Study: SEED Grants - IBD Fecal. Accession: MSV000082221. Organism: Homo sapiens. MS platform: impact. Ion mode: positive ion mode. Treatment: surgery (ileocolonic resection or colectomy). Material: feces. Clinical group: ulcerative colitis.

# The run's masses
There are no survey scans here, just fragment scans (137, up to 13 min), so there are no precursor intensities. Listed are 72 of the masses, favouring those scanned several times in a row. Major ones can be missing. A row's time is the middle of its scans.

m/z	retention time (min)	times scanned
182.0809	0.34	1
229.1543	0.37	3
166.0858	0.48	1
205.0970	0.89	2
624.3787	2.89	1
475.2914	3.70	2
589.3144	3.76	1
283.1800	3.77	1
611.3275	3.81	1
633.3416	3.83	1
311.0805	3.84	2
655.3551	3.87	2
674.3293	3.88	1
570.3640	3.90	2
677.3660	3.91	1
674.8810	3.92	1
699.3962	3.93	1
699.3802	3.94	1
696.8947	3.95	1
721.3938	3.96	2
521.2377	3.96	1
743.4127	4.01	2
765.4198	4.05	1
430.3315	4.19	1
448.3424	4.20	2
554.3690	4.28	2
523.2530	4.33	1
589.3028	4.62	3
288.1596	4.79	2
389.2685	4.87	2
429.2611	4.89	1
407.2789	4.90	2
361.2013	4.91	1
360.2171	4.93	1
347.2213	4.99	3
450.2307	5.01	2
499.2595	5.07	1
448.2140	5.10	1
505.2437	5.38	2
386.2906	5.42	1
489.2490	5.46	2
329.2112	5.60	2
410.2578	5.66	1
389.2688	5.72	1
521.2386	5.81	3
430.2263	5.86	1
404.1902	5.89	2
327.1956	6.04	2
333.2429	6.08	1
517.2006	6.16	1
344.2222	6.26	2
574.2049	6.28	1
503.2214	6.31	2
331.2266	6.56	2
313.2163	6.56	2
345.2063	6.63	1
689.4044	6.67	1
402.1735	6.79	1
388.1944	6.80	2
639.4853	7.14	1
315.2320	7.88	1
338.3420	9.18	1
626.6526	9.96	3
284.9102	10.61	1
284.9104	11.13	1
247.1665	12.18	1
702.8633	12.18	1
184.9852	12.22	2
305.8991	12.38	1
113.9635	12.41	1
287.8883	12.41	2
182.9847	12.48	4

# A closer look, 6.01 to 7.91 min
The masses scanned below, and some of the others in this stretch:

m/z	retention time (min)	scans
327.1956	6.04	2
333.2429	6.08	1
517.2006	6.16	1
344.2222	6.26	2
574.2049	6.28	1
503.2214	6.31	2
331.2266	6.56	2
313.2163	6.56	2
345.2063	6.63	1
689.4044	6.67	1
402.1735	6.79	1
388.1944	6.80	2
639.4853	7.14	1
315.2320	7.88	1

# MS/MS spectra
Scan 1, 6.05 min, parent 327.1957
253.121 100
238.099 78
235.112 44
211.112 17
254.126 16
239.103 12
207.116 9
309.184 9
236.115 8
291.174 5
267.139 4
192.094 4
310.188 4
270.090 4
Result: The ion is C21H27O3+. (p = 0.98).
Peak formulas, by exact mass: m/z 207.116 C16H15+ (loss of C5H12O3); m/z 211.112 C15H15O+ (loss of C6H12O2); m/z 253.121 C17H17O2+ (loss of C4H10O); m/z 267.139 C18H19O2+ (loss of C3H8O); m/z 291.174 C21H23O+ (loss of 2 H2O); m/z 309.184 C21H25O2+ (loss of H2O)

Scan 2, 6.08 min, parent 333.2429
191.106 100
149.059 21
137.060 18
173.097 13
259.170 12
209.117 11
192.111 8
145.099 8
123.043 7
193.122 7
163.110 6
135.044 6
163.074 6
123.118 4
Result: Likely formula C21H32O3 ([M+H]+, ion C21H33O3+). (p = 0.77).
Ranked candidates for C21H32O3 [M+H]+: CCC(O)CCc1cc(O)c(CC=C(C)CCC=C(C)C)c(O)c1 (in silico), p=0.09; CC(C)=CCCC(C)=CCc1c(O)cc(CCCCCO)cc1O, p=0.05; CCC(O)CCc1cc(O)c2c(c1)OC1(C)CCCC(C)(C)C1C2 (in silico), p=0.03; something else, p=0.83
Peak formulas, by exact mass: m/z 123.043 C7H7O2+; m/z 123.118 C9H15+; m/z 135.044 C8H7O2+ (loss of C13H26O); m/z 137.060 C8H9O2+ (loss of C13H24O); m/z 149.059 C9H9O2+ (loss of C12H24O); m/z 163.074 C10H11O2+ (loss of C11H22O); m/z 173.097 C12H13O+ (loss of C9H20O2); m/z 191.106 C12H15O2+ (loss of C9H18O); m/z 193.122 C12H17O2+ (loss of C9H16O); m/z 209.117 C12H17O3+ (loss of C9H16); m/z 259.170 C17H23O2+ (loss of C4H10O)

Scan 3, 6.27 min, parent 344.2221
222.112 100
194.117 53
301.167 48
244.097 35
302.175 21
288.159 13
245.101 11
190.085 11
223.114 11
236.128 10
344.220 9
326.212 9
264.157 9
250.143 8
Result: Likely formula C21H29NO3 ([M+H]+, ion C21H30NO3+). (p = 0.98). Likely class: Prenol lipids.
Ranked candidates for C21H29NO3 [M+H]+: C=C(C)C1CCC(C)=CC1c1c(O)cc(CCCCC)c(N=O)c1O, p=0.42; something else, p=0.58
Peak formulas, by exact mass: m/z 190.085 C11H12NO2+ (loss of C10H18O); m/z 194.117 C11H16NO2+ (loss of C10H14O); m/z 222.112 C12H16NO3+ (loss of C9H14); m/z 236.128 C13H18NO3+ (loss of C8H12); m/z 244.097 C14H14NO3+ (loss of C7H16); m/z 250.143 C14H20NO3+ (loss of C7H10); m/z 264.157 C15H22NO3+ (loss of C6H8); m/z 288.159 C17H22NO3+ (loss of C4H8); m/z 302.175 C18H24NO3+ (loss of C3H6); m/z 326.212 C21H28NO2+ (loss of H2O); m/z 344.220 C21H30NO3+ precursor

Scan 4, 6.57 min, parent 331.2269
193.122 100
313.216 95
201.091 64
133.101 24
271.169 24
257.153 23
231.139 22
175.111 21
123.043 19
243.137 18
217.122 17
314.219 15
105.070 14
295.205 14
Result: [M+H]+ of C21H30O3; a weak lead is 11-Hydroxy-THC, CCCCCc1cc(O)c2c(c1)OC(C)(C)C1CCC(CO)=CC21 or something close to it. (p = 0.69).
Ranked candidates for C21H30O3 [M+H]+: 11-Hydroxy-THC, CCCCCc1cc(O)c2c(c1)OC(C)(C)C1CCC(CO)=CC21, p=0.37; 7-Hydroxycannabidiol, C=C(C)C1CCC(CO)=CC1c1c(O)cc(CCCCC)cc1O, p=0.18; 8-Hydroxy-delta-9-THC, CCCCCc1cc(O)c2c(c1)OC(C)(C)C1CC(O)C(C)=CC21, p=0.11; 6beta-hydroxycannabidiol, C=C(C)C1CC(O)C(C)=CC1c1c(O)cc(CCCCC)cc1O, p=0.09; CCCCCc1cc(O)c2c(c1)OC(C)(C)C1CC=C(C)C(O)C21, p=0.04; something else, p=0.21
Peak formulas, by exact mass: m/z 105.070 C8H9+; m/z 123.043 C7H7O2+; m/z 133.101 C10H13+ (loss of C11H18O3); m/z 175.111 C12H15O+ (loss of C9H16O2); m/z 193.122 C12H17O2+ (loss of C9H14O); m/z 201.091 C13H13O2+ (loss of C8H18O); m/z 217.122 C14H17O2+ (loss of C7H14O); m/z 231.139 C15H19O2+ (loss of C6H12O); m/z 243.137 C16H19O2+ (loss of C5H12O); m/z 257.153 C17H21O2+ (loss of C4H10O); m/z 271.169 C18H23O2+ (loss of C3H8O); m/z 295.205 C21H27O+ (loss of 2 H2O); m/z 313.216 C21H29O2+ (loss of H2O)

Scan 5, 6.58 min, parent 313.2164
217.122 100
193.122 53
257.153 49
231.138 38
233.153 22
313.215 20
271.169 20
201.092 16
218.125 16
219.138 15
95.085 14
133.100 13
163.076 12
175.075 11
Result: Elutes with scan 4, and together they fit one molecule, C21H30O3, as [M+H]+ there and [M+H-H2O]+ here. The ion is then C21H29O2+.
Ranked candidates for C21H30O3 [M+H-H2O]+: 11-Hydroxy-THC, CCCCCc1cc(O)c2c(c1)OC(C)(C)C1CCC(CO)=CC21, p=0.31; 7-Hydroxycannabidiol, C=C(C)C1CCC(CO)=CC1c1c(O)cc(CCCCC)cc1O, p=0.14; Cannabielsoin, C=C(C)C1CCC(C)(O)C2Oc3cc(CCCCC)cc(O)c3C12, p=0.12; 6beta-hydroxycannabidiol, C=C(C)C1CC(O)C(C)=CC1c1c(O)cc(CCCCC)cc1O, p=0.09; CCCCCc1cc(O)c2c(c1)OC(C)(CC(O)C=C(C)C)C=C2, p=0.06; something else, p=0.28
Peak formulas, by exact mass: m/z 95.085 C7H11+; m/z 133.100 C10H13+ (loss of C11H16O2); m/z 163.076 C10H11O2+ (loss of C11H18); m/z 175.075 C11H11O2+ (loss of C10H18); m/z 193.122 C12H17O2+ (loss of C9H12); m/z 217.122 C14H17O2+ (loss of C7H12); m/z 219.138 C14H19O2+ (loss of C7H10); m/z 231.138 C15H19O2+ (loss of C6H10); m/z 233.153 C15H21O2+ (loss of C6H8); m/z 257.153 C17H21O2+ (loss of C4H8); m/z 271.169 C18H23O2+ (loss of C3H6); m/z 313.215 C21H29O2+ precursor

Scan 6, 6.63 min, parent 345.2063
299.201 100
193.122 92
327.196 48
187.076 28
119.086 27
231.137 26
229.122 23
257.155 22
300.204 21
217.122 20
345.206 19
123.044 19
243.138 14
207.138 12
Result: C21H28O4, [M+H]+: 11-Nor-9-carboxy-.DELTA.9-THC or an isomer (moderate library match). C12C=C(C(=O)O)CCC1C(C)(C)Oc1cc(CCCCC)cc(O)c12.
Peak formulas, by exact mass: m/z 119.086 C9H11+; m/z 123.044 C7H7O2+; m/z 187.076 C12H11O2+ (loss of C9H18O2); m/z 193.122 C12H17O2+ (loss of C9H12O2); m/z 217.122 C14H17O2+ (loss of C7H12O2); m/z 229.122 C15H17O2+ (loss of C6H12O2); m/z 231.137 C15H19O2+ (loss of C6H10O2); m/z 257.155 C17H21O2+ (loss of C4H8O2); m/z 299.201 C20H27O2+ (loss of CH2O2); m/z 327.196 C21H27O3+ (loss of H2O); m/z 345.206 C21H29O4+ precursor

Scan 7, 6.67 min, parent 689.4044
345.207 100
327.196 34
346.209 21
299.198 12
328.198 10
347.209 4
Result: Comes out with scan 6, and together they fit one molecule, C21H28O4, as [M+H]+ there and [2M+H]+ here. So this ion is probably C42H57O8+.
Peak formulas, by exact mass: m/z 299.198 C20H27O2+; m/z 327.196 C21H27O3+; m/z 345.207 C21H29O4+

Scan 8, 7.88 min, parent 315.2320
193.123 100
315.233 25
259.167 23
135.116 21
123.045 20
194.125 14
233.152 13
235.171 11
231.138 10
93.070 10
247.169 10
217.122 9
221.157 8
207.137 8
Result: Likely formula C21H30O2 ([M+H]+, ion C21H31O2+). (p = 0.99).
Ranked candidates for C21H30O2 [M+H]+: Cannabidiol, C=C(C)C1CCC(C)=CC1c1c(O)cc(CCCCC)cc1O, p=0.17; delta9-Tetrahydrocannabinol, CCCCCc1cc(O)c2c(c1)OC(C)(C)C1CCC(C)=CC21, p=0.15; Abnormal cannabidiol, C=C(C)C1CCC(C)=CC1c1c(O)cc(O)cc1CCCCC, p=0.08; Isotetrahydrocannabinol, C=C(C)C1CCC2(C)CC1c1c(O)cc(CCCCC)cc1O2, p=0.06; CC=CC1CCC(C)=CC1c1c(O)cc(CCCCC)cc1O, p=0.04; something else, p=0.50
Peak formulas, by exact mass: m/z 93.070 C7H9+; m/z 123.045 C7H7O2+ (loss of C14H24); m/z 135.116 C10H15+ (loss of C11H16O2); m/z 193.123 C12H17O2+ (loss of C9H14); m/z 207.137 C13H19O2+ (loss of C8H12); m/z 217.122 C14H17O2+ (loss of C7H14); m/z 231.138 C15H19O2+ (loss of C6H12); m/z 233.152 C15H21O2+ (loss of C6H10); m/z 235.171 C15H23O2+ (loss of C6H8); m/z 247.169 C16H23O2+ (loss of C5H8); m/z 259.167 C17H23O2+ (loss of C4H8); m/z 315.233 C21H31O2+ precursor

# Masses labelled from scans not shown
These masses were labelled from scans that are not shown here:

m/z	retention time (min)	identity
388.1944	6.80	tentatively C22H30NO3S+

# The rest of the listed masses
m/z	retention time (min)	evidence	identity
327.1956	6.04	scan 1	C21H27O3+
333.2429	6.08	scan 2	probably C21H32O3 [M+H]+
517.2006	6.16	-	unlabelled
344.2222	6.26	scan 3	probably C21H29NO3 [M+H]+
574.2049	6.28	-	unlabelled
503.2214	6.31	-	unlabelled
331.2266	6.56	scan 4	tentatively 11-Hydroxy-THC or an isomer, C21H30O3 [M+H]+
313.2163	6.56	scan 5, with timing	probably [M+H-H2O]+ of the molecule that gives 331.2266 (tentatively 11-Hydroxy-THC or an isomer)
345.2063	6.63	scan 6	tentatively 11-Nor-9-carboxy-.DELTA.9-THC or an isomer, C21H28O4 [M+H]+
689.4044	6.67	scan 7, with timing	probably [2M+H]+ of the molecule that gives 345.2063 (tentatively 11-Nor-9-carboxy-.DELTA.9-THC or an isomer)
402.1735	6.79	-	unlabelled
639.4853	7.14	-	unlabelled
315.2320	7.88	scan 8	probably C21H30O2 [M+H]+

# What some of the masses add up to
- At 6.56 min, 2 masses probably come from one molecule, tentatively 11-Hydroxy-THC or an isomer (C21H30O3): 331.2266 [M+H]+ and 313.2163 [M+H-H2O]+.
- At 6.63 min, 2 masses probably come from one molecule, tentatively 11-Nor-9-carboxy-.DELTA.9-THC or an isomer (C21H28O4): 345.2063 [M+H]+ and 689.4044 [2M+H]+.